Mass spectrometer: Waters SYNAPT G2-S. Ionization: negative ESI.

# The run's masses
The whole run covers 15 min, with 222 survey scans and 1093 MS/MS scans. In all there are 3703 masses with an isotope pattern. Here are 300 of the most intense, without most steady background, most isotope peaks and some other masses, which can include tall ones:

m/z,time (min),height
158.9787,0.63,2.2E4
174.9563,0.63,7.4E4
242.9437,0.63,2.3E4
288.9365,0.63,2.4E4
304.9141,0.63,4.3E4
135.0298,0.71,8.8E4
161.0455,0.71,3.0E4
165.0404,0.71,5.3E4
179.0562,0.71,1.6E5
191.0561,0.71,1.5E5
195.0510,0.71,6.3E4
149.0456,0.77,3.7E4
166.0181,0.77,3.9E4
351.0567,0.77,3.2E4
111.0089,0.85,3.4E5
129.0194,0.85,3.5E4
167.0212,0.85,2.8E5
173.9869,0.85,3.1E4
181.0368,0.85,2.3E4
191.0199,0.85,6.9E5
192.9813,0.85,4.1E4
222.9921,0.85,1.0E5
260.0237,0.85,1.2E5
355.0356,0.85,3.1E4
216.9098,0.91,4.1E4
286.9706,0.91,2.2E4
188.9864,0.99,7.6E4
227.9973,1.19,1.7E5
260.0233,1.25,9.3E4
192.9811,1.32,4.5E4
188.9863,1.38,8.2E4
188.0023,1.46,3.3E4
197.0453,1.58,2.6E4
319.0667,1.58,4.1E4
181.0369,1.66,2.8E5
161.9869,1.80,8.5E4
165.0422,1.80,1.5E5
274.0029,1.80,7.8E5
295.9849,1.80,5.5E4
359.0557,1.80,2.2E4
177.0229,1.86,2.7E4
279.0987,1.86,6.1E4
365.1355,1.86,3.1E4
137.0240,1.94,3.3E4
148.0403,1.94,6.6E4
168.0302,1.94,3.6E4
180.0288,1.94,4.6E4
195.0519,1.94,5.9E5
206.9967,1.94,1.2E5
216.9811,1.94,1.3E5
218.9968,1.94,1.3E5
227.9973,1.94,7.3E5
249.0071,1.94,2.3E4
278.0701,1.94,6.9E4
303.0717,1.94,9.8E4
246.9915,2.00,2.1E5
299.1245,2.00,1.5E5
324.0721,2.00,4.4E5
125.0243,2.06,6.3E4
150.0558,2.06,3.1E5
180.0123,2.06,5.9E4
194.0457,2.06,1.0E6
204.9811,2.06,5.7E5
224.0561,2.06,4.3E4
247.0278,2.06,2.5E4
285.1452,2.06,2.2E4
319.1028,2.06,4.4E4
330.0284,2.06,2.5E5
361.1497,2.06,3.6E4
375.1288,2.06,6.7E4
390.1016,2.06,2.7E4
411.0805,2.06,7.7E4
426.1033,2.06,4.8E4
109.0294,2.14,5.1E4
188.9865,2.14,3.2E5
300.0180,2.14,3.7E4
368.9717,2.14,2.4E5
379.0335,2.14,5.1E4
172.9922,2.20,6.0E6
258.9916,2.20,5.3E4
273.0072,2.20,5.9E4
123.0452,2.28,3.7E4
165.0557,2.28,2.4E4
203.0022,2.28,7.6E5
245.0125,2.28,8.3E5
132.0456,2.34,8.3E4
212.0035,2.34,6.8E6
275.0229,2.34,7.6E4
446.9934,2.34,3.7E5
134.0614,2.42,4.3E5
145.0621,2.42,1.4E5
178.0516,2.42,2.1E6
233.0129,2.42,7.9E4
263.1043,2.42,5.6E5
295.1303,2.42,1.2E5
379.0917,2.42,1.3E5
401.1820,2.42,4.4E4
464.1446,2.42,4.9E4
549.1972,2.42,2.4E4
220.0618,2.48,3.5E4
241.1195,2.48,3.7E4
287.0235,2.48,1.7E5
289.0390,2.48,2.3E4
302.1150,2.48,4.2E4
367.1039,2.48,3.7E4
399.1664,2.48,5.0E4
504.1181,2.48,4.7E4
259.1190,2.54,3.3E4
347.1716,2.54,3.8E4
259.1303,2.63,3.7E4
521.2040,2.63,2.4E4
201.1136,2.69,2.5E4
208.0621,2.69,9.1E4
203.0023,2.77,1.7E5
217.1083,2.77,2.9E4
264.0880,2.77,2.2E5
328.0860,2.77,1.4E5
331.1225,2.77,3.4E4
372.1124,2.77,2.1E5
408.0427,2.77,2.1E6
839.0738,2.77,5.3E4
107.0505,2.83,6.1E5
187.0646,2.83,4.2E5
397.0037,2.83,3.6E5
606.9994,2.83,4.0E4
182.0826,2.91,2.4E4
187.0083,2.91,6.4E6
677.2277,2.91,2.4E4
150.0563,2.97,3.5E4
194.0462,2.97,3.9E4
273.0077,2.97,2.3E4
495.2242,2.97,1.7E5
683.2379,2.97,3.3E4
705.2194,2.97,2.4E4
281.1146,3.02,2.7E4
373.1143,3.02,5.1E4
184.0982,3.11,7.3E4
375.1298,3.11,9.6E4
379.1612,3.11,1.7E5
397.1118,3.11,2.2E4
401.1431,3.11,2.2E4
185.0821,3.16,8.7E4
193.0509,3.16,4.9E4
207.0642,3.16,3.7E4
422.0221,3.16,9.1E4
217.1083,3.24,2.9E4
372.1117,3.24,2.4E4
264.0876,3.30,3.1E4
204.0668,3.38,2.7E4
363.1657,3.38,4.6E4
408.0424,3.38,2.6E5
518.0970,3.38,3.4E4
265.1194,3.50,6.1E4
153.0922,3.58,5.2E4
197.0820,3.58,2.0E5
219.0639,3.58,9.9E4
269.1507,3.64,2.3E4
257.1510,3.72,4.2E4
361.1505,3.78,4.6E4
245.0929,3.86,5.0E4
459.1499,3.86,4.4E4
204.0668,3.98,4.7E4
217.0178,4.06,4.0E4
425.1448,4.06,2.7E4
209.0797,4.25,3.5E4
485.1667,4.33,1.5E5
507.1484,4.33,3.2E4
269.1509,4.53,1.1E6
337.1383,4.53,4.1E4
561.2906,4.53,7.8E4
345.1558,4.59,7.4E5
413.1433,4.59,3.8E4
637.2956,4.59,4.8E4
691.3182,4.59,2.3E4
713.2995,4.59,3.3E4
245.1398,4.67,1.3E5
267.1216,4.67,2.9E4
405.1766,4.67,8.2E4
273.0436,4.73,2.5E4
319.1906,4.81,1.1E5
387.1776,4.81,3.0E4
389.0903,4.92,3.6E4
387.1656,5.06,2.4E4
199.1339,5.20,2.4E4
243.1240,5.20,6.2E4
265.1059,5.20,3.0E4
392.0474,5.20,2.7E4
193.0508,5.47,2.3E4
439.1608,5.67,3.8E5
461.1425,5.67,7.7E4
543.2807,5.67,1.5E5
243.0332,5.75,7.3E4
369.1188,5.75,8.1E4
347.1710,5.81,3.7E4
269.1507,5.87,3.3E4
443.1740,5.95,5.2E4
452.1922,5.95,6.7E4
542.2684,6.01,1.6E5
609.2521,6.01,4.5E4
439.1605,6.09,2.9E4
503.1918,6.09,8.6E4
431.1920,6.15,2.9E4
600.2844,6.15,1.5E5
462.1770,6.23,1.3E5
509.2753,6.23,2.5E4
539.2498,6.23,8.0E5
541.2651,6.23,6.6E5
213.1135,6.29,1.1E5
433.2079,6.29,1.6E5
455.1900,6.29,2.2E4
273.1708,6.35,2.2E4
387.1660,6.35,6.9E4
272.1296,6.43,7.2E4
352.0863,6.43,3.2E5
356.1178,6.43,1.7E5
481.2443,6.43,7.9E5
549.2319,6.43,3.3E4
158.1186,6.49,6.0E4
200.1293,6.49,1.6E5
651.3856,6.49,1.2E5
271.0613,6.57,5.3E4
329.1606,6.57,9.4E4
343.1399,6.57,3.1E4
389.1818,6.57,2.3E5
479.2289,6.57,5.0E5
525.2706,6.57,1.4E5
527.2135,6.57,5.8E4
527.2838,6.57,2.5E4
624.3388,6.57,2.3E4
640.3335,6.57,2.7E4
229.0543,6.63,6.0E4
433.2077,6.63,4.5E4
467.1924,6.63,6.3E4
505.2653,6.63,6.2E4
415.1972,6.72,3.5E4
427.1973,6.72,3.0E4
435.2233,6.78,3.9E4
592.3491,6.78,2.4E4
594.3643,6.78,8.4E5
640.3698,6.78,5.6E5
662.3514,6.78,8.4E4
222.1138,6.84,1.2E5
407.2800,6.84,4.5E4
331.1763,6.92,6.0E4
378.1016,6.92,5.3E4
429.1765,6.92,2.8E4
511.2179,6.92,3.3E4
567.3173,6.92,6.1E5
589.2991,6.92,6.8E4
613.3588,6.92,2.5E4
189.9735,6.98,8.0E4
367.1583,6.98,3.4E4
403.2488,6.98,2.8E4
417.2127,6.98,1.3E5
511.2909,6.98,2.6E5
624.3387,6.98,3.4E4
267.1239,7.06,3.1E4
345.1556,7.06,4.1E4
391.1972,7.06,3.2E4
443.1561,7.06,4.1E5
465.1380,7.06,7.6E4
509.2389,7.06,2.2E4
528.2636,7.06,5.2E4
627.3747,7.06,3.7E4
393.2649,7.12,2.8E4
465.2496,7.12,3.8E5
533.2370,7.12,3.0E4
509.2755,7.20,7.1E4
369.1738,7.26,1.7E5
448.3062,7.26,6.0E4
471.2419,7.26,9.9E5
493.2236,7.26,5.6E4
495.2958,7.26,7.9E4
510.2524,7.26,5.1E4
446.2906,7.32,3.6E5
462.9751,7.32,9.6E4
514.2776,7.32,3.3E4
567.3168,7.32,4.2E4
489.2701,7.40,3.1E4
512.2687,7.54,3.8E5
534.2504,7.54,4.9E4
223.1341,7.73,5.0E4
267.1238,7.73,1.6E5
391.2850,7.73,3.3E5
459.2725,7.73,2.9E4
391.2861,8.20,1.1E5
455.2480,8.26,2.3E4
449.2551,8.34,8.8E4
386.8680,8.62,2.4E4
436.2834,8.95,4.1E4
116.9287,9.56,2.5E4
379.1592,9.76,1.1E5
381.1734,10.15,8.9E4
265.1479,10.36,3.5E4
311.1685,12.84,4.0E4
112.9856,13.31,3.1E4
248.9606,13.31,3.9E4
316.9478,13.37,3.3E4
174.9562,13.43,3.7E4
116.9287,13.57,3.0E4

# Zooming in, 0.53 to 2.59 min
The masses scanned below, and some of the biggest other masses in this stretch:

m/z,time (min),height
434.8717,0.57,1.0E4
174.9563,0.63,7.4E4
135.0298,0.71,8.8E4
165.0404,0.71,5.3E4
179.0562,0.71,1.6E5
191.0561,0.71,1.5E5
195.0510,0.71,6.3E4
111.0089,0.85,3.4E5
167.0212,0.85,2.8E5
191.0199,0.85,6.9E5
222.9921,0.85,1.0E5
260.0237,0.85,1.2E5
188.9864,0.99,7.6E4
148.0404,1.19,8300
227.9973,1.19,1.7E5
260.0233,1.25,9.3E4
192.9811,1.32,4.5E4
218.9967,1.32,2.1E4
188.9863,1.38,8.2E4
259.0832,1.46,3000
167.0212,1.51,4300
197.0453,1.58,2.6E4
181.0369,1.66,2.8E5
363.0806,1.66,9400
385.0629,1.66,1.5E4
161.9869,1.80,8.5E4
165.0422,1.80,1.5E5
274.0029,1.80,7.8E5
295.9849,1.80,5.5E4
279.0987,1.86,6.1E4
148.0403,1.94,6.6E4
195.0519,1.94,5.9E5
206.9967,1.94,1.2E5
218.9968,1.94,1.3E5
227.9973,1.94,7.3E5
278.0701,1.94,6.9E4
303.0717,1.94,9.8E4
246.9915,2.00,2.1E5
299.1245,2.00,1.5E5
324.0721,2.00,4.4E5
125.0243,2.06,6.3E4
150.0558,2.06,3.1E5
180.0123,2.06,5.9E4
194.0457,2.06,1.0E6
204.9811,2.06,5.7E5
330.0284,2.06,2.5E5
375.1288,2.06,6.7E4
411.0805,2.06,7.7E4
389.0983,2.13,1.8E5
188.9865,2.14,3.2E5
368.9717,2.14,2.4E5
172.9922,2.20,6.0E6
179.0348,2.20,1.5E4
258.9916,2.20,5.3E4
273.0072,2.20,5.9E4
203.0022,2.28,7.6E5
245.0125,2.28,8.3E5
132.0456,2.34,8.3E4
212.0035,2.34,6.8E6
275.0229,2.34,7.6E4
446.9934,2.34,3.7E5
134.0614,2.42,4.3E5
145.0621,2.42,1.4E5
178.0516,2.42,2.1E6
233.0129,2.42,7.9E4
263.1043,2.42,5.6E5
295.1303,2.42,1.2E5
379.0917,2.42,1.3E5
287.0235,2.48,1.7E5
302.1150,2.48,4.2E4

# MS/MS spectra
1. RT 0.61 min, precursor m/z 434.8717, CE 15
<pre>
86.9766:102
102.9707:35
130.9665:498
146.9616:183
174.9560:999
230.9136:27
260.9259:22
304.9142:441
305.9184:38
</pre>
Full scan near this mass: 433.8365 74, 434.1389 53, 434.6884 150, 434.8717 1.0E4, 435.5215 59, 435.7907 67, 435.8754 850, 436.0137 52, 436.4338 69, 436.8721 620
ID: Likely inorganic or metal-containing ion.

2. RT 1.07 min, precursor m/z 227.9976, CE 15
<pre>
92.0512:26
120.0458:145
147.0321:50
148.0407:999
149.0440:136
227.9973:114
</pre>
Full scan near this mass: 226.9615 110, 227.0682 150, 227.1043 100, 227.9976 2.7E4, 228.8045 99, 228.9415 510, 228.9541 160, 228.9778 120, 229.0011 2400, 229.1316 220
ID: Peaks explained: 148.0407 C8H6NO2-, 120.0458 C7H6NO-. Ion C8H6NO5S-, likely [M-H]- of C8H7NO5S; structure open.
Candidates for C8H7NO5S [M-H]-, with the chance of each:
- 0.22 (2-oxo-1,3-dihydroindol-5-yl) hydrogen sulfate, O=C1Cc2cc(OS(=O)(=O)O)ccc2N1
- 0.07 (5-hydroxy-1H-indol-6-yl) hydrogen sulfate, O=S(=O)(O)Oc1cc2[nH]ccc2cc1O
- 0.04 O=C1Cc2ccc(OS(=O)(=O)O)cc2N1 (in silico)
- 0.67 none of these

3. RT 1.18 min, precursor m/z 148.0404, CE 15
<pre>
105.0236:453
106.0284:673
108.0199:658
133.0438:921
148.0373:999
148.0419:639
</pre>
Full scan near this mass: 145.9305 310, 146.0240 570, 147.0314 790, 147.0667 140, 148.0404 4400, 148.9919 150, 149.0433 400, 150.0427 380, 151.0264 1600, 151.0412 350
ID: Appears at about the same time as scan 2, whose fragments include this mass, so it may be a piece broken off in the ion source. Without that clue: Ion formula C8H6NO2-; adduct and structure open. May be an in-source fragment.

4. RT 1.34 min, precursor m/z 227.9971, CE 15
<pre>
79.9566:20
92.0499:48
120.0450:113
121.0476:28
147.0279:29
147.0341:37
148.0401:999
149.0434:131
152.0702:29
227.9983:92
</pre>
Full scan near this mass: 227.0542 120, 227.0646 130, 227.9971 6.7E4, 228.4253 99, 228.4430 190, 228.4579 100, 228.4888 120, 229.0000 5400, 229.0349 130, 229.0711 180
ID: Assigned ions: 148.0401 C8H6NO2-, 120.0450 C7H6NO-, 92.0499 C6H6N-. Ion C8H6NO5S-, likely [M-H]- of C8H7NO5S; structure open.
Candidates for C8H7NO5S [M-H]-, with the chance of each:
- 0.22 (2-oxo-1,3-dihydroindol-5-yl) hydrogen sulfate, O=C1Cc2cc(OS(=O)(=O)O)ccc2N1
- 0.07 (5-hydroxy-1H-indol-6-yl) hydrogen sulfate, O=S(=O)(O)Oc1cc2[nH]ccc2cc1O
- 0.04 O=C1Cc2ccc(OS(=O)(=O)O)cc2N1 (in silico)
- 0.67 none of these

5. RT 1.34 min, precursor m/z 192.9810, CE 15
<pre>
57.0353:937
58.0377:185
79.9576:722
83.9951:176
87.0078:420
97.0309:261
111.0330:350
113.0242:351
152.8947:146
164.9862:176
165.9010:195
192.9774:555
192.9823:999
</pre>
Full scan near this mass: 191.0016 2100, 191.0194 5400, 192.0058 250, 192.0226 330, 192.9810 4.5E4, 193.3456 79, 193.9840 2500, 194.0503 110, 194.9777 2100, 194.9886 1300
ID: Peaks explained: 113.0242 C5H5O3-, 87.0078 C3H3O3-, 57.0353 C3H5O-. Ion formula probably C5H5O6S-.

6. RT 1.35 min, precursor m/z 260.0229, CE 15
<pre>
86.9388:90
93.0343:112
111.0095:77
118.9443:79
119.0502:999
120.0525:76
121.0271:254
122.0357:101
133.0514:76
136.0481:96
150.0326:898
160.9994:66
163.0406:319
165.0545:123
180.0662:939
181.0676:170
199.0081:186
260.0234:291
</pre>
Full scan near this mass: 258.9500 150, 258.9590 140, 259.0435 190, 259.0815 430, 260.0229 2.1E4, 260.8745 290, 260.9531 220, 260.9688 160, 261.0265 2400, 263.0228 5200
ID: Fragments: 199.0081 C8H7O4S-, 180.0662 C9H10NO3-, 165.0545 C9H9O3-, 163.0406 C9H7O3-, 119.0502 C8H7O-, 93.0343 C6H5O-. Ion formula C9H10NO6S-; adduct and structure open.

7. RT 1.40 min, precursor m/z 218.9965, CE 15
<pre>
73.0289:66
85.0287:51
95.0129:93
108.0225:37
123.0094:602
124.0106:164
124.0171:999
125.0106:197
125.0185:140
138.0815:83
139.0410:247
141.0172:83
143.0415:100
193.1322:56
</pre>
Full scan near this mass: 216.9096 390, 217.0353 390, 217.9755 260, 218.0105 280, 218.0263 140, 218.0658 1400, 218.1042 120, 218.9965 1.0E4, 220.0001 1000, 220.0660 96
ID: Peaks explained: 139.0410 C7H7O3-, 95.0129 C5H3O2-, 85.0287 C4H5O2-, 73.0289 C3H5O2-. Ion C7H7O6S-, likely [M-H]- of C7H8O6S; structure open.
Candidates for C7H8O6S [M-H]-, with the chance of each:
- 0.09 Methylpyrogallol sulfate 1, COc1cccc(O)c1OS(=O)(=O)O
- 0.07 Methylpyrogallol sulfate 2, COc1cccc(OS(=O)(=O)O)c1O
- 0.04 2-methylpyrogallol sulfate, COc1c(O)cccc1OS(=O)(=O)O
- 0.80 none of these

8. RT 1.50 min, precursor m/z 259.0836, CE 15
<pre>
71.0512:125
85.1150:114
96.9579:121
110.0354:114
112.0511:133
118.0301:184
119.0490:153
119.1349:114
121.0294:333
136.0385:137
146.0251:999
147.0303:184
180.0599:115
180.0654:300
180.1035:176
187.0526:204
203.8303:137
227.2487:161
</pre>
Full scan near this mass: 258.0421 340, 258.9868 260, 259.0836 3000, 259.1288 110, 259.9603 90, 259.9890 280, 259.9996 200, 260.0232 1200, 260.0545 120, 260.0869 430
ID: Candidate ion formulas, none certain: C12H11N4O3- 0.52. If right, neutral C12H12N4O3, [M-H]-. Under C12H11N4O3-: assigned ions: 187.0526 C10H7N2O2-, 121.0294 C7H5O2-, 118.0301 C7H4NO-, 112.0511 C4H6N3O-, 110.0354 C4H4N3O-, 71.0512 C4H7O-.

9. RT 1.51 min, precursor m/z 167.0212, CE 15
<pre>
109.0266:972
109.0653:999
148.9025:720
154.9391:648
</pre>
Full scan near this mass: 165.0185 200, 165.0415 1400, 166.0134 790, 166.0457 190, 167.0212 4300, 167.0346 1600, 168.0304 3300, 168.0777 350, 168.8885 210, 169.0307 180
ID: Ion formula probably C5H3N4O3-. A better scan would help confirm this. Some main peaks are unassigned, so the spectrum may be mixed.

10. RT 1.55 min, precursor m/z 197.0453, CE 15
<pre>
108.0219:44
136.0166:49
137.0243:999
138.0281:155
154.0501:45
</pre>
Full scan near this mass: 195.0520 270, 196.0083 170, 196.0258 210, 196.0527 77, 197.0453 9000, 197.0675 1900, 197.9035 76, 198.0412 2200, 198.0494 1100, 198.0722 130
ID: Ion formula C9H9O5-; adduct and structure open.

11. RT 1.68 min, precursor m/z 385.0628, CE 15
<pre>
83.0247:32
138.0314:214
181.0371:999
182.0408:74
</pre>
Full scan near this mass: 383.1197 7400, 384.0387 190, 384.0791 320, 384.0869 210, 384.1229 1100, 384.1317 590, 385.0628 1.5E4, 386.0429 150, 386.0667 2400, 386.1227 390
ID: Ion formula C12H10N8NaO6-; adduct and structure open. Another ion of the same compound would help confirm this.

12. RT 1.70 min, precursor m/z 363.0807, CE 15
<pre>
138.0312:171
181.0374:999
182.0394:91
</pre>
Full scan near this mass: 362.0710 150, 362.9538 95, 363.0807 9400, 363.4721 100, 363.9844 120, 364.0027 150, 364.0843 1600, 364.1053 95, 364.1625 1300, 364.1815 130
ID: Peaks explained: 181.0374 C6H5N4O3-, 138.0312 C5H4N3O2-. Ion formula C12H11N8O6-; adduct and structure open.

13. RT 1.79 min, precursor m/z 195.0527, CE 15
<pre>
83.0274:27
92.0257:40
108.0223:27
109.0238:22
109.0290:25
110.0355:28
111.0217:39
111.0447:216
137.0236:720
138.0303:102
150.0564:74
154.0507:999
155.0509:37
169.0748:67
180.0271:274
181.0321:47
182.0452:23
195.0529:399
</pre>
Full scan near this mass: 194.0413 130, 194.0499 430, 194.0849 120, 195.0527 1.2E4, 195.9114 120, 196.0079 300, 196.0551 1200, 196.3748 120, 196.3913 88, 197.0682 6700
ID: Ion C7H7N4O3-, likely [M-H]- of C7H8N4O3; structure open.
Candidates for C7H8N4O3 [M-H]-, with the chance of each:
- 0.25 1,7-dimethyluric acid, Cn1c(=O)[nH]c2[nH]c(=O)n(C)c2c1=O
- 0.13 1,3-dimethyluric acid, Cn1c(=O)c2[nH]c(=O)[nH]c2n(C)c1=O
- 0.08 6,8-dihydroxy-3,7-dimethylpurin-2-one, Cn1c(=O)[nH]c(=O)c2c1[nH]c(=O)n2C
- 0.07 1,9-dimethyluric acid, Cn1c(=O)[nH]c2c([nH]c(=O)n2C)c1=O
- 0.05 Cn1c(=O)n(C)c2c(=O)[nH]c(=O)[nH]c21
- 0.42 none of these

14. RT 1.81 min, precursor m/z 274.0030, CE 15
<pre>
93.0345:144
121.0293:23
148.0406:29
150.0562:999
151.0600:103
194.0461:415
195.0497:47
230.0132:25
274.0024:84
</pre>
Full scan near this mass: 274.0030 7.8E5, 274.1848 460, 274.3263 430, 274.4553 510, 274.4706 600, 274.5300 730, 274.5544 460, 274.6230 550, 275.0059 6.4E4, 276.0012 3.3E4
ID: Losses: O3S (sulfur trioxide) to 194.0461. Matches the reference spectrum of 4-Hydroxyhippuric acid sulfate. Formula C9H9NO7S, ion [M-H]-, structure O=C(O)CN=C(O)c1cccc(OS(=O)(=O)O)c1.

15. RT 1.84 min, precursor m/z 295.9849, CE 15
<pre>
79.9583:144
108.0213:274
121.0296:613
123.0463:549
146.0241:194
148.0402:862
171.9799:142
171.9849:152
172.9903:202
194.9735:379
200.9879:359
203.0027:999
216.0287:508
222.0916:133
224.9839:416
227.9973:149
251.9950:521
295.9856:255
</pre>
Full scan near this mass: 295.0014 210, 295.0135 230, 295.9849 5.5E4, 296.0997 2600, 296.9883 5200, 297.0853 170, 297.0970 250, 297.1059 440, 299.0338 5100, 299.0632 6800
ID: Comes out with scan 14, and together they fit one molecule, C9H9NO7S, as [M-H]- there and [M+Na-2H]- here. That would make the ion C9H7NNaO7S-.

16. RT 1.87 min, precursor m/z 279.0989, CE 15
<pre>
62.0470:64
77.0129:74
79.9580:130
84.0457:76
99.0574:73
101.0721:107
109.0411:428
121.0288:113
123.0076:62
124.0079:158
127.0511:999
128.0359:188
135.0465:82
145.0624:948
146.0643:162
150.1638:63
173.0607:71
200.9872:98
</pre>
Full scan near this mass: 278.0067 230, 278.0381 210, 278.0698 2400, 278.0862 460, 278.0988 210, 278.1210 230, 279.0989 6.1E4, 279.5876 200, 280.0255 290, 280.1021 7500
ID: Fragment formulas: 145.0624 C5H9N2O3-, 128.0359 C5H6NO3-, 127.0511 C5H7N2O2-, 121.0288 C7H5O2-, 109.0411 C5H5N2O-, 101.0721 C4H9N2O-. Ion C13H15N2O5-, likely [M-H]- of C13H16N2O5; structure open.
Candidates for C13H16N2O5 [M-H]-, with the chance of each:
- 0.08 NC(=O)CCC(NC(=O)C(O)c1ccccc1)C(=O)O (in silico)
- 0.06 NC(=O)CCC(NC(=O)Cc1ccc(O)cc1)C(=O)O (in silico)
- 0.04 3-hydroxyphenylacetoylglutamine, NC(=O)CCC(NC(=O)Cc1cccc(O)c1)C(=O)O
- 0.82 none of these

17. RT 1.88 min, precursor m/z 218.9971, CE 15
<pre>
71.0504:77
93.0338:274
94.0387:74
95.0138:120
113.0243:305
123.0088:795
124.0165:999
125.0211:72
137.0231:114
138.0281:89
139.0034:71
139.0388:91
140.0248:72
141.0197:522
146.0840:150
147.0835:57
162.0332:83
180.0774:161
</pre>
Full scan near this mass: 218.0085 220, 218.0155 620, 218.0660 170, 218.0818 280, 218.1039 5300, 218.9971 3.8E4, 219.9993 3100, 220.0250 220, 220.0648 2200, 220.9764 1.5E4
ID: Assigned ions: 141.0197 C6H5O4-, 139.0388 C7H7O3-, 137.0231 C7H5O3-, 113.0243 C5H5O3-, 95.0138 C5H3O2-, 93.0338 C6H5O-. Ion C7H7O6S-, likely [M-H]- of C7H8O6S; structure open.

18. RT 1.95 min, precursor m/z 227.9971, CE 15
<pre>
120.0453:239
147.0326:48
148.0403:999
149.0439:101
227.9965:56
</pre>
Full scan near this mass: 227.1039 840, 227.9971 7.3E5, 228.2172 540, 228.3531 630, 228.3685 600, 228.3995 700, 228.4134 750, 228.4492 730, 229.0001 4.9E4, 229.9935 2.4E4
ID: Assigned ions: 148.0403 C8H6NO2-, 120.0453 C7H6NO-. Ion C8H6NO5S-, likely [M-H]- of C8H7NO5S; structure open.
Candidates for C8H7NO5S [M-H]-, with the chance of each:
- 0.22 (2-oxo-1,3-dihydroindol-5-yl) hydrogen sulfate, O=C1Cc2cc(OS(=O)(=O)O)ccc2N1
- 0.07 (5-hydroxy-1H-indol-6-yl) hydrogen sulfate, O=S(=O)(O)Oc1cc2[nH]ccc2cc1O
- 0.04 O=C1Cc2ccc(OS(=O)(=O)O)cc2N1 (in silico)
- 0.67 none of these

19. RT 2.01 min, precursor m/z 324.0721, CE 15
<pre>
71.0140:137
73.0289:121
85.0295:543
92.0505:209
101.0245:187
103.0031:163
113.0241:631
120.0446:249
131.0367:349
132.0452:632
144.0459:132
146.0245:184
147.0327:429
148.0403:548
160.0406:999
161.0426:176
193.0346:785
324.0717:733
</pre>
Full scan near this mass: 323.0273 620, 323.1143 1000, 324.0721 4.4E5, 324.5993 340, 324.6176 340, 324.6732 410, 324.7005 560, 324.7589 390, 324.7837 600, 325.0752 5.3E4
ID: Peaks explained: 193.0346 C6H9O7-, 160.0406 C9H6NO2-. Ion C14H14NO8-, likely [M-H]- of C14H15NO8; structure open.

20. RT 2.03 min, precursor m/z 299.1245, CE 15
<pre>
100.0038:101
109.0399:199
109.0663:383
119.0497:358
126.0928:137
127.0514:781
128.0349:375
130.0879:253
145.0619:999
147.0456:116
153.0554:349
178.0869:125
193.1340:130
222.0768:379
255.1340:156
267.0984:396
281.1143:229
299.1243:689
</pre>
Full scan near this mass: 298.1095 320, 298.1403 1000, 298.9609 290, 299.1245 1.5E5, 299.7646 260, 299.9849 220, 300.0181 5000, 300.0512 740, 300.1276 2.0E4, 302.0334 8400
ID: Peaks explained: 267.0984 C12H15N2O5-, 222.0768 C11H12NO4-, 145.0619 C5H9N2O3-, 128.0349 C5H6NO3-, 127.0514 C5H7N2O2-, 109.0663 C7H9O-. Ion C13H19N2O6-, likely [M-H]- of C13H20N2O6; structure open. Class: Carboxylic acids and derivatives.

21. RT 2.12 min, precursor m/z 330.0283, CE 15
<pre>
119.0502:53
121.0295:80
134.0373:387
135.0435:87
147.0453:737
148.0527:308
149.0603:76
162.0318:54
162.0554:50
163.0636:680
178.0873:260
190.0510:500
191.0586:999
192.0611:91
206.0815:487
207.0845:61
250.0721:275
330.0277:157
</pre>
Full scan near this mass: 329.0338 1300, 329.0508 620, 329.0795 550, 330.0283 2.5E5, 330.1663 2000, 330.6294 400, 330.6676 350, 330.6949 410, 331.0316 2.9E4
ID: Assigned product ions: 250.0721 C12H12NO5-, 206.0815 C11H12NO3-, 190.0510 C10H8NO3-, 178.0873 C10H12NO2-, 147.0453 C9H7O2-, 121.0295 C7H5O2-. Ion C12H12NO8S-, likely [M-H]- of C12H13NO8S; structure open.

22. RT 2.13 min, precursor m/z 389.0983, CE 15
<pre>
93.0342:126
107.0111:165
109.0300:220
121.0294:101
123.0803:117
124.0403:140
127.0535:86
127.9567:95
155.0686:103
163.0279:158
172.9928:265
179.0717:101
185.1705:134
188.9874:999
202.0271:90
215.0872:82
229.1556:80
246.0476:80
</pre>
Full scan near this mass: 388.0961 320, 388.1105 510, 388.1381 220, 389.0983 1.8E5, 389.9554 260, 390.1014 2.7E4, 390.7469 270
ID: Ion formula C18H17N2O8-; adduct and structure open. A better scan would help confirm this. Some main peaks are unassigned, so the spectrum may be mixed.

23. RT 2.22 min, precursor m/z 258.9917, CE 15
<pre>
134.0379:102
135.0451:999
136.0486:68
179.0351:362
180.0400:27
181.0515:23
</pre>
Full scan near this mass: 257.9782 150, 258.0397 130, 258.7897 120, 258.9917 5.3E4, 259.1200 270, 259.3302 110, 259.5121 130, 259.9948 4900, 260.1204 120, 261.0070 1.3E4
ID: Ion C9H7O7S-, likely [M-H]- of C9H8O7S; structure open. Class: Cinnamic acids and derivatives.
Candidates for C9H8O7S [M-H]-, with the chance of each:
- 0.12 caffeic acid 3-sulfate, O=C(O)C=Cc1ccc(O)c(OS(=O)(=O)O)c1
- 0.11 Caffeic acid 4-O-sulfate, O=C(O)C=Cc1ccc(OS(=O)(=O)O)c(O)c1
- 0.77 none of these

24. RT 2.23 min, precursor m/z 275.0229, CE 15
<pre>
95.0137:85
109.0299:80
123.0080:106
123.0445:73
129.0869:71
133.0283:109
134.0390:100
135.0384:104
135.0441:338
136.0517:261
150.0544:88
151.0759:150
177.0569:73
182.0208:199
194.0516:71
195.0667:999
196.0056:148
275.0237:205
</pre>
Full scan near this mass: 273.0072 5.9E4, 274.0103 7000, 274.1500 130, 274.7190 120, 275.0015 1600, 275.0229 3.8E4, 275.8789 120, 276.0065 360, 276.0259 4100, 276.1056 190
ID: Fragments: 195.0667 C10H11O4-, 151.0759 C9H11O2-, 135.0441 C8H7O2-, 133.0283 C8H5O2-, 109.0299 C6H5O2-, 95.0137 C5H3O2-. Ion C10H11O7S-, likely [M-H]- of C10H12O7S; structure open.
Candidates for C10H12O7S [M-H]-, with the chance of each:
- 0.13 Dihydro-ferulic acid sulfate, COc1cc(CCC(=O)O)ccc1OS(=O)(=O)O
- 0.09 COc1ccc(CCC(=O)O)cc1OS(=O)(=O)O
- 0.78 none of these

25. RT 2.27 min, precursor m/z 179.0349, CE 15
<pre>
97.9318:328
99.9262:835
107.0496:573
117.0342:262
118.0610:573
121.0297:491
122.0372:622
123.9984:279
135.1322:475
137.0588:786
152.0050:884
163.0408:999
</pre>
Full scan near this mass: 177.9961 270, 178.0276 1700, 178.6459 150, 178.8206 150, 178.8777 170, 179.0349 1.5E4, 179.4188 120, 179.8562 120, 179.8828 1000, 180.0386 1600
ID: Comes out with scan 23, whose fragments include this mass, so it may be a piece formed before the scan. From this scan alone: Peaks explained: 121.0297 C7H5O2-, 117.0342 C8H5O-, 107.0496 C7H7O-. Ion formula probably C9H7O4-. May be an in-source fragment. Some main peaks are unassigned, so the spectrum may be mixed.

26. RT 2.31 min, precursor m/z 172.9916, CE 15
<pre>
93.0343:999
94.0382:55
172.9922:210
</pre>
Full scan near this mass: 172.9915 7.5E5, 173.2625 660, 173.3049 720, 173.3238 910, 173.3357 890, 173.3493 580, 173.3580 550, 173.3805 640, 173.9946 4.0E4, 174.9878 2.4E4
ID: Ion C6H5O4S-, likely [M-H]- of C6H6O4S; structure open.
Candidates for C6H6O4S [M-H]-, with the chance of each:
- 0.32 Phenylsulfate, O=S(=O)(O)Oc1ccccc1
- 0.12 O-phenolsulfonic acid, O=S(=O)(O)c1ccccc1O
- 0.03 Phenolsulfonic acid, O=S(=O)(O)c1ccc(O)cc1
- 0.53 none of these

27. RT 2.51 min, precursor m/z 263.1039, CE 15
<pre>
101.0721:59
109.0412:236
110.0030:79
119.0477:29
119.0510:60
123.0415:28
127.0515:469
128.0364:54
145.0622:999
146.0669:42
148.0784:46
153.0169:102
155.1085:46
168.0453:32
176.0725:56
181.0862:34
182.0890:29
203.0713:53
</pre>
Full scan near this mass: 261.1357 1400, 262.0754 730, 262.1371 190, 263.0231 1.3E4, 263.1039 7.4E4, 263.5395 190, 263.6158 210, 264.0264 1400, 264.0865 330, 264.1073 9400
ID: Fragments: 145.0622 C5H9N2O3-, 127.0515 C5H7N2O2-, 109.0412 C5H5N2O-, 101.0721 C4H9N2O-. C13H16N2O4, [M-H]-: Phenylacetylglutamine or an isomer (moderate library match). c1ccccc1CC(O)=NC(CCC(=N)O)C(=O)O Could also be Phenylacetylisoglutamine (NC(=O)C(CCC(=O)O)NC(=O)Cc1ccccc1).

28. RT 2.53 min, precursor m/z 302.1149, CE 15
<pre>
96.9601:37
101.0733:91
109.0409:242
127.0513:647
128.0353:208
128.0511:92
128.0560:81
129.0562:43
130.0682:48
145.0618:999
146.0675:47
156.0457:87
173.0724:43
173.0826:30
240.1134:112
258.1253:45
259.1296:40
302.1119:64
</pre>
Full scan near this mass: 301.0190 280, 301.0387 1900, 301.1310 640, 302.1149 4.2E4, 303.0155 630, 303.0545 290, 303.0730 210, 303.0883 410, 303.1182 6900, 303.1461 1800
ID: Assigned ions: 145.0618 C5H9N2O3-, 127.0513 C5H7N2O2-. Ion C15H16N3O4-, likely [M-H]- of C15H17N3O4; structure open. Class: Carboxylic acids and derivatives.
Candidates for C15H17N3O4 [M-H]-, with the chance of each:
- 0.52 NC(=O)CCC(NC(=O)Cc1cc2ccccc2[nH]1)C(=O)O
- 0.14 indol-3-ylacetylglutamine, NC(=O)CCC(NC(=O)Cc1c[nH]c2ccccc12)C(=O)O
- 0.34 none of these

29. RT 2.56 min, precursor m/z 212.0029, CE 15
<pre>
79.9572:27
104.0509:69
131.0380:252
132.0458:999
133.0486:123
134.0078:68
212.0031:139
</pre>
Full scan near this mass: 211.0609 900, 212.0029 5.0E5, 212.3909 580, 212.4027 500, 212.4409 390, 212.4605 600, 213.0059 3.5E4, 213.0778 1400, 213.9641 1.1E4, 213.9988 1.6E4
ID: Fragment formulas: 132.0458 C8H6NO-, 104.0509 C7H6N-. Ion formula C8H6NO4S-; adduct and structure open.

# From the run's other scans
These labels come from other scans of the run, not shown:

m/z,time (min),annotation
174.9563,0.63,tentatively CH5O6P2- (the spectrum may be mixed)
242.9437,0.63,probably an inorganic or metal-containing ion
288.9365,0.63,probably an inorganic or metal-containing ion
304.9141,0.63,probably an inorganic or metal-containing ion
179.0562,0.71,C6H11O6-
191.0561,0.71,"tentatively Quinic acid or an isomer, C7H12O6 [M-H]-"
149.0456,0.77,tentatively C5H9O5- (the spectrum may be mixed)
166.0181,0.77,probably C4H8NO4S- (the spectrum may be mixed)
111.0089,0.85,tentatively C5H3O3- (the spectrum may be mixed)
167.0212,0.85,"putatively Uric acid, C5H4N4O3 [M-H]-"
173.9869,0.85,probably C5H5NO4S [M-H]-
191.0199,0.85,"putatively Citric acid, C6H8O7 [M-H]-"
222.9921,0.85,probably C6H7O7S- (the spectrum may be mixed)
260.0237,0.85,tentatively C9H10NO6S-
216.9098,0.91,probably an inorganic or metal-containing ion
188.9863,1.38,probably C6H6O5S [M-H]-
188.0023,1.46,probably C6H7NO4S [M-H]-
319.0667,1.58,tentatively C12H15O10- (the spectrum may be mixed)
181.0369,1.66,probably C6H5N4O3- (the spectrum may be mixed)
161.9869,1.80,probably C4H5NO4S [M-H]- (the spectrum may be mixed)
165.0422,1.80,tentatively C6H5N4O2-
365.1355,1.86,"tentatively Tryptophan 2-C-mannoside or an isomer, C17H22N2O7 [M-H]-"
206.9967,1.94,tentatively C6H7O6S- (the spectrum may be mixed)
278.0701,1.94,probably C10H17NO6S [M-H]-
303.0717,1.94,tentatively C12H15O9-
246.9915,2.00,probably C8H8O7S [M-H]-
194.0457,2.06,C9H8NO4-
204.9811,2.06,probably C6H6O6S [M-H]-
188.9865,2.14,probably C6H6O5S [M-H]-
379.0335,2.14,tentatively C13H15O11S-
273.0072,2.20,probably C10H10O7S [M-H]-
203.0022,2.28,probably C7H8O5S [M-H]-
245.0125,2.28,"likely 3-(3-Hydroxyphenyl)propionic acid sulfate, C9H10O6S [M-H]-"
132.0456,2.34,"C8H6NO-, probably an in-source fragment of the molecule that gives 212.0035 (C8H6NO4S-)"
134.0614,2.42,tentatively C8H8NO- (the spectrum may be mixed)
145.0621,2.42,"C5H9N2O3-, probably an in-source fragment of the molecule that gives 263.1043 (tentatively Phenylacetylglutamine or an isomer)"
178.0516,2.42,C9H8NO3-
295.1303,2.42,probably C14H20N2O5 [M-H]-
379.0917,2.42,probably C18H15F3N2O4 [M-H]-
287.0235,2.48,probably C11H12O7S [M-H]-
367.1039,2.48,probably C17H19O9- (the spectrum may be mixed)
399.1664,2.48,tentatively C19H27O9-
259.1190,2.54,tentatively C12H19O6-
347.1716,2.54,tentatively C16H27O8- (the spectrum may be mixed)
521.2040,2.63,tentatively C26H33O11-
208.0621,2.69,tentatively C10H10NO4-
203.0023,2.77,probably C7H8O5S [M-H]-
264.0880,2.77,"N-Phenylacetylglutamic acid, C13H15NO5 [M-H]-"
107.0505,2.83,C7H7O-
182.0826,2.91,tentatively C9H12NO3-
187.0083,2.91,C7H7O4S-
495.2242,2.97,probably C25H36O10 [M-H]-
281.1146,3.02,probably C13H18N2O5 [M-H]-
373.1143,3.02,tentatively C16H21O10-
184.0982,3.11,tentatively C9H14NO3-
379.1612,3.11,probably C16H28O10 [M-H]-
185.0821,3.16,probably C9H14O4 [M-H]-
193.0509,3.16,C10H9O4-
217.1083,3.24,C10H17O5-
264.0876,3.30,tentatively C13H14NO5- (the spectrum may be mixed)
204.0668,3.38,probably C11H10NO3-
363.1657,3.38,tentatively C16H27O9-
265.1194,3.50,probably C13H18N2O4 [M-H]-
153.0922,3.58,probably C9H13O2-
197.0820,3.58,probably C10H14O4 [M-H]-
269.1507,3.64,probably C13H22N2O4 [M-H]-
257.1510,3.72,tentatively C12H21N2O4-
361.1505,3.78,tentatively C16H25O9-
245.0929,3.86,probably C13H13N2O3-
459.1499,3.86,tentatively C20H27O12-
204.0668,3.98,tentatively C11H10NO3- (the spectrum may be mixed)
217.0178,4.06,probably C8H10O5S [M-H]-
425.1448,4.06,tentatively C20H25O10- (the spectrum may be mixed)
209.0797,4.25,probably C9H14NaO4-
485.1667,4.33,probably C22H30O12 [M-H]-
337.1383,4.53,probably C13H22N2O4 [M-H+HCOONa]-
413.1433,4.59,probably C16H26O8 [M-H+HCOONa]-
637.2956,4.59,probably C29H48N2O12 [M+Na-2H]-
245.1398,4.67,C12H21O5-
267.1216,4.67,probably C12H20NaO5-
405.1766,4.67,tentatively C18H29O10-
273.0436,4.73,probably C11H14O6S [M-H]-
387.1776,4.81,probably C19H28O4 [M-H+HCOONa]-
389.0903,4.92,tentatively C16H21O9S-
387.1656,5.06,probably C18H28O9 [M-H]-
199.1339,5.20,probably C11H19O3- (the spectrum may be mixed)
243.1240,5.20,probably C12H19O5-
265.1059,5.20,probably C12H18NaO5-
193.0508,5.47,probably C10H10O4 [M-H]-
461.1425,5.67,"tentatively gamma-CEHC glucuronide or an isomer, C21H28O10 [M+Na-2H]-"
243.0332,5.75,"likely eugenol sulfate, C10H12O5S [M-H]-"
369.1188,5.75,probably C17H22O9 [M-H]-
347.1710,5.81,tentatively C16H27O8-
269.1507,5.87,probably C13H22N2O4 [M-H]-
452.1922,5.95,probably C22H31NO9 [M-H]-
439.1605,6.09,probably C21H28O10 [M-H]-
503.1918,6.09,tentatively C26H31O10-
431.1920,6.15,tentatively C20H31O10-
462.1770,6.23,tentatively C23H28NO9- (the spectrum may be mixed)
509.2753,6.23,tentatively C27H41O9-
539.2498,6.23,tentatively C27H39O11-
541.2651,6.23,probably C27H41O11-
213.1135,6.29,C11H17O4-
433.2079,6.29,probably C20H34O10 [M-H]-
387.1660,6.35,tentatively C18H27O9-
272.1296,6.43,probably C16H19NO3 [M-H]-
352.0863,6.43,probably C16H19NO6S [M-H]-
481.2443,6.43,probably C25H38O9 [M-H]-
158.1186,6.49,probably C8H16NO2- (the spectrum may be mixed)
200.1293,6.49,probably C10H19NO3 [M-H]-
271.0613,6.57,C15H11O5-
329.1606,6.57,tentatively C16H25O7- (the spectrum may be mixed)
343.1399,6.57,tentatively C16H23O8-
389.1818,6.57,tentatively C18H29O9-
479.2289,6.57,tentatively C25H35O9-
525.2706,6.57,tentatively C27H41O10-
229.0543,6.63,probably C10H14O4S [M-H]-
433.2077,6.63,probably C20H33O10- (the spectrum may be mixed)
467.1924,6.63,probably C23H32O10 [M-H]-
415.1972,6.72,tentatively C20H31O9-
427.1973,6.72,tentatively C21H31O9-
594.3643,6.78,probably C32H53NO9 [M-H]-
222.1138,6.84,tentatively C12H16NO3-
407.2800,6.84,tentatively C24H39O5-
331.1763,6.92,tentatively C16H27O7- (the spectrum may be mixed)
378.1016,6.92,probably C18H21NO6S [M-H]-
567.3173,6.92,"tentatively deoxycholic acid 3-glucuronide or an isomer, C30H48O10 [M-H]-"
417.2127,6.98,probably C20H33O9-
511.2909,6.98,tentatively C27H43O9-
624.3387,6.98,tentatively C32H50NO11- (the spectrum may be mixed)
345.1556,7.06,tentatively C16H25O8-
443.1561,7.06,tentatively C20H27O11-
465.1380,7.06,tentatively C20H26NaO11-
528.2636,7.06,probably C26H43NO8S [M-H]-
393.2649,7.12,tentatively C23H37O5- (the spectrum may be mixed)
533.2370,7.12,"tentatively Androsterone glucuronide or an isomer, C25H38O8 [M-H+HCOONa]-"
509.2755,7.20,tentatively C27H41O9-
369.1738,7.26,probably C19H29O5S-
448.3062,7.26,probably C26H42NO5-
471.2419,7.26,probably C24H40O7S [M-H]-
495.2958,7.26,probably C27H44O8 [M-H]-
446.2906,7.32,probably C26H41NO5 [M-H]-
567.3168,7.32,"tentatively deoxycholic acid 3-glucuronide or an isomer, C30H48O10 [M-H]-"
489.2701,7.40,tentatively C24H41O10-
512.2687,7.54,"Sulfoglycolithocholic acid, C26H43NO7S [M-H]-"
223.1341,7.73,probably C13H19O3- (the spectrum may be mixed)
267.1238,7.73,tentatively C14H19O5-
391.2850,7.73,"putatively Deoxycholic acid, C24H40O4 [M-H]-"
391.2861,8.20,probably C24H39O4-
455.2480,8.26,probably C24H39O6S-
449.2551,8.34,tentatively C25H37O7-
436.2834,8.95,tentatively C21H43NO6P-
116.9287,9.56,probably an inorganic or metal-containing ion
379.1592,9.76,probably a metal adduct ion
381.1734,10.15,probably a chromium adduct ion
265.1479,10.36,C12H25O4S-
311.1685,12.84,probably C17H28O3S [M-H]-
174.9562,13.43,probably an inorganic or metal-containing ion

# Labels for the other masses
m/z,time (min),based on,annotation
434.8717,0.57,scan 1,probably an inorganic or metal-containing ion
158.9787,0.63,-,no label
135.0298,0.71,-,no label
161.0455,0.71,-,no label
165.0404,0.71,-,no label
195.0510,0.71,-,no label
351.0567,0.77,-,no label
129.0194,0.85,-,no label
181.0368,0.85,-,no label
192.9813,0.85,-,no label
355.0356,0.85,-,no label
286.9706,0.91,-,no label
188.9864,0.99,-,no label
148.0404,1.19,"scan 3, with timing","C8H6NO2-, probably an in-source fragment of the molecule that gives 227.9973 (C8H7NO5S)"
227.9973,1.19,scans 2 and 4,probably C8H7NO5S [M-H]-
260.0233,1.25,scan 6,C9H10NO6S-
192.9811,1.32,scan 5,tentatively C5H5O6S-
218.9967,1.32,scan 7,probably C7H8O6S [M-H]-
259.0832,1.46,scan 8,no label
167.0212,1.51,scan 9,tentatively C5H3N4O3- (the spectrum may be mixed)
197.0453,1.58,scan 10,C9H9O5-
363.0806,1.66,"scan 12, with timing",probably [2M-H]- of the molecule that gives 181.0369 (C6H6N4O3)
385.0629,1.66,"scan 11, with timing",probably [2M+Na-2H]- of the molecule that gives 181.0369 (C6H6N4O3)
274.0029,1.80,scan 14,"putatively 4-Hydroxyhippuric acid sulfate, C9H9NO7S [M-H]-"
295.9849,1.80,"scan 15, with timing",probably [M+Na-2H]- of the molecule that gives 274.0029 (putatively 4-Hydroxyhippuric acid sulfate)
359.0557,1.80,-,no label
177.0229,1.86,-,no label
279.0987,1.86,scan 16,probably C13H16N2O5 [M-H]-
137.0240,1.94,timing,probably an in-source fragment of the molecule that gives 218.9968 (C7H8O6S)
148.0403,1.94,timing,probably an in-source fragment of the molecule that gives 324.0721 (C14H15NO8)
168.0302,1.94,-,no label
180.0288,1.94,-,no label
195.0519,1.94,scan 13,probably C7H8N4O3 [M-H]-
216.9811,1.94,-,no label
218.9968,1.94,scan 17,probably C7H8O6S [M-H]-
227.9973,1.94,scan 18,probably C8H7NO5S [M-H]-
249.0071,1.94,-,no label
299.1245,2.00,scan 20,probably C13H20N2O6 [M-H]-
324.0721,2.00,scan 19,probably C14H15NO8 [M-H]-
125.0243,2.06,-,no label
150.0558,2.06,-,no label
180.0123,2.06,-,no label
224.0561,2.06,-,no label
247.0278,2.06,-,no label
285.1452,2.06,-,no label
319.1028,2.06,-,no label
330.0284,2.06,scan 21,probably C12H13NO8S [M-H]-
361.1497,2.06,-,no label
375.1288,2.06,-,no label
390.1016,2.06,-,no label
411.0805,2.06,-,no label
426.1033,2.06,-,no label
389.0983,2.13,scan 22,probably C18H17N2O8- (the spectrum may be mixed)
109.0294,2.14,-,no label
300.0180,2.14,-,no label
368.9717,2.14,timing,probably [2M+Na-2H]- of the molecule that gives 172.9922 (C6H6O4S)
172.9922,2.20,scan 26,probably C6H6O4S [M-H]-
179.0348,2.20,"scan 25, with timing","C9H7O4-, probably an in-source fragment of the molecule that gives 258.9916 (C9H8O7S)"
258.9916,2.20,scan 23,probably C9H8O7S [M-H]-
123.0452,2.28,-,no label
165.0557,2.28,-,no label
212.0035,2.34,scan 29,C8H6NO4S-
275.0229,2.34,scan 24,probably C10H12O7S [M-H]-
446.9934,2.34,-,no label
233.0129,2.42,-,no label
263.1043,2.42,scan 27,"tentatively Phenylacetylglutamine or an isomer, C13H16N2O4 [M-H]-"
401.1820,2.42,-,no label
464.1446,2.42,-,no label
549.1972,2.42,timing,probably [2M+Na-2H]- of the molecule that gives 263.1043 (tentatively Phenylacetylglutamine or an isomer)
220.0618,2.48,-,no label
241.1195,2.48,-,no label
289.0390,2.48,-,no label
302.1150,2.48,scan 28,probably C15H17N3O4 [M-H]-
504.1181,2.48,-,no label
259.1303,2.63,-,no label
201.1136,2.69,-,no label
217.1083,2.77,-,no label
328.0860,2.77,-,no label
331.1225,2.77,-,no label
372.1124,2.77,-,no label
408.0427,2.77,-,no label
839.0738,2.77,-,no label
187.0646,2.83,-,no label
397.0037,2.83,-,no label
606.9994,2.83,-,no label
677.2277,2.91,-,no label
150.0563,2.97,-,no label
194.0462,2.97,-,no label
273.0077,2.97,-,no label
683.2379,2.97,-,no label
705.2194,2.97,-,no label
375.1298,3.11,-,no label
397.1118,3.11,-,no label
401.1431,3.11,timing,probably [M+Na-2H]- of the molecule that gives 379.1612 (C16H28O10)
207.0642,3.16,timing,probably [M+Na-2H]- of the molecule that gives 185.0821 (C9H14O4)
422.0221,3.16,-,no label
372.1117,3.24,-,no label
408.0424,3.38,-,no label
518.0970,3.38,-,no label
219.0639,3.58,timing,probably [M+Na-2H]- of the molecule that gives 197.0820 (C10H14O4)
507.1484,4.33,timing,probably [M+Na-2H]- of the molecule that gives 485.1667 (C22H30O12)
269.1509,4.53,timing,probably [M-H]- of the molecule that gives 337.1383 (C13H22N2O4)
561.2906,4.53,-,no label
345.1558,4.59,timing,probably [M-H]- of the molecule that gives 413.1433 (C16H26O8)
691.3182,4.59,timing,probably [2M-H]- of the molecule that gives 413.1433 (C16H26O8)
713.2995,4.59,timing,probably [2M+Na-2H]- of the molecule that gives 413.1433 (C16H26O8)
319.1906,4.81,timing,probably [M-H]- of the molecule that gives 387.1776 (C19H28O4)
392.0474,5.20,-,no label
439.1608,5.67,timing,probably [M-H]- of the molecule that gives 461.1425 (tentatively gamma-CEHC glucuronide or an isomer)
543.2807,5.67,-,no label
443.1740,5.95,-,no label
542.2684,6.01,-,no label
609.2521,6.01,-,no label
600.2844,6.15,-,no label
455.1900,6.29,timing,probably [M+Na-2H]- of the molecule that gives 433.2079 (C20H34O10)
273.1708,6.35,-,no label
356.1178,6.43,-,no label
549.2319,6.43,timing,probably [M-H+HCOONa]- of the molecule that gives 481.2443 (C25H38O9)
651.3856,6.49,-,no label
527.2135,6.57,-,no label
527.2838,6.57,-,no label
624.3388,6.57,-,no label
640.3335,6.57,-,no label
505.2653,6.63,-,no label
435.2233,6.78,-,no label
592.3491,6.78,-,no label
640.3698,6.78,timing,probably [M+HCOO]- of the molecule that gives 594.3643 (C32H53NO9)
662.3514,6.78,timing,probably [M-H+HCOONa]- of the molecule that gives 594.3643 (C32H53NO9)
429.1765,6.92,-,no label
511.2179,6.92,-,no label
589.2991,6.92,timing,probably [M+Na-2H]- of the molecule that gives 567.3173 (tentatively deoxycholic acid 3-glucuronide or an isomer)
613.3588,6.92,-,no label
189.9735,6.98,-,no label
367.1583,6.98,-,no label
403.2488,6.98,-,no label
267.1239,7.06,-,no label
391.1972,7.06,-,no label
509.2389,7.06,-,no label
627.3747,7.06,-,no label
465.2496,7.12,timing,probably [M-H]- of the molecule that gives 533.2370 (tentatively Androsterone glucuronide or an isomer)
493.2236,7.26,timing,probably [M+Na-2H]- of the molecule that gives 471.2419 (C24H40O7S)
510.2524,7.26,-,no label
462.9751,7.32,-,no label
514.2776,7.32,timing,probably [M-H+HCOONa]- of the molecule that gives 446.2906 (C26H41NO5)
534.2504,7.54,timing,probably [M+Na-2H]- of the molecule that gives 512.2687 (Sulfoglycolithocholic acid)
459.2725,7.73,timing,probably [M-H+HCOONa]- of the molecule that gives 391.2850 (putatively Deoxycholic acid)
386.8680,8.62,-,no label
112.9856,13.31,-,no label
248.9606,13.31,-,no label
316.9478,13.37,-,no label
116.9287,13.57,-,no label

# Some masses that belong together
- At 1.19 min, 2 masses probably come from one molecule, C8H7NO5S: 227.9973 [M-H]- and 148.0404 fragment.
- At 1.66 min, 3 masses probably come from one molecule, C6H6N4O3: 181.0369 [M-H]-, 363.0806 [2M-H]- and 385.0629 [2M+Na-2H]-.
- At 1.80 min, 2 masses probably come from one molecule, putatively 4-Hydroxyhippuric acid sulfate (C9H9NO7S): 274.0029 [M-H]- and 295.9849 [M+Na-2H]-.
- At 1.94 min, 2 masses probably come from one molecule, C7H8O6S: 218.9968 [M-H]- and 137.0240 fragment.
- At 2.00 min, 2 masses probably come from one molecule, C14H15NO8: 324.0721 [M-H]- and 148.0403 fragment.
- At 2.20 min, 2 masses probably come from one molecule, C6H6O4S: 172.9922 [M-H]- and 368.9717 [2M+Na-2H]-.
- At 2.20 min, 2 masses probably come from one molecule, C9H8O7S: 258.9916 [M-H]- and 179.0348 fragment.
- At 2.42 min, 3 masses probably come from one molecule, tentatively Phenylacetylglutamine or an isomer (C13H16N2O4): 263.1043 [M-H]-, 549.1972 [2M+Na-2H]- and 145.0621 fragment.
- At 3.11 min, 2 masses probably come from one molecule, C16H28O10: 379.1612 [M-H]- and 401.1431 [M+Na-2H]-.
- At 3.16 min, 2 masses probably come from one molecule, C9H14O4: 185.0821 [M-H]- and 207.0642 [M+Na-2H]-.
- At 3.58 min, 2 masses probably come from one molecule, C10H14O4: 197.0820 [M-H]- and 219.0639 [M+Na-2H]-.
- At 4.33 min, 2 masses probably come from one molecule, C22H30O12: 485.1667 [M-H]- and 507.1484 [M+Na-2H]-.
- At 4.53 min, 2 masses probably come from one molecule, C13H22N2O4: 337.1383 [M-H+HCOONa]- and 269.1509 [M-H]-.
- At 4.59 min, 4 masses probably come from one molecule, C16H26O8: 413.1433 [M-H+HCOONa]-, 345.1558 [M-H]-, 691.3182 [2M-H]- and 713.2995 [2M+Na-2H]-.
- At 4.81 min, 2 masses probably come from one molecule, C19H28O4: 387.1776 [M-H+HCOONa]- and 319.1906 [M-H]-.
- At 5.67 min, 2 masses probably come from one molecule, tentatively gamma-CEHC glucuronide or an isomer (C21H28O10): 461.1425 [M+Na-2H]- and 439.1608 [M-H]-.
- At 6.29 min, 2 masses probably come from one molecule, C20H34O10: 433.2079 [M-H]- and 455.1900 [M+Na-2H]-.
- At 6.43 min, 2 masses probably come from one molecule, C25H38O9: 481.2443 [M-H]- and 549.2319 [M-H+HCOONa]-.
- At 6.78 min, 3 masses probably come from one molecule, C32H53NO9: 594.3643 [M-H]-, 640.3698 [M+HCOO]- and 662.3514 [M-H+HCOONa]-.
- At 6.92 min, 2 masses probably come from one molecule, tentatively deoxycholic acid 3-glucuronide or an isomer (C30H48O10): 567.3173 [M-H]- and 589.2991 [M+Na-2H]-.
- At 7.12 min, 2 masses probably come from one molecule, tentatively Androsterone glucuronide or an isomer (C25H38O8): 533.2370 [M-H+HCOONa]- and 465.2496 [M-H]-.
- At 7.26 min, 2 masses probably come from one molecule, C24H40O7S: 471.2419 [M-H]- and 493.2236 [M+Na-2H]-.
- At 7.32 min, 2 masses probably come from one molecule, C26H41NO5: 446.2906 [M-H]- and 514.2776 [M-H+HCOONa]-.
- At 7.54 min, 2 masses probably come from one molecule, Sulfoglycolithocholic acid (C26H43NO7S): 512.2687 [M-H]- and 534.2504 [M+Na-2H]-.
- At 7.73 min, 2 masses probably come from one molecule, putatively Deoxycholic acid (C24H40O4): 391.2850 [M-H]- and 459.2725 [M-H+HCOONa]-.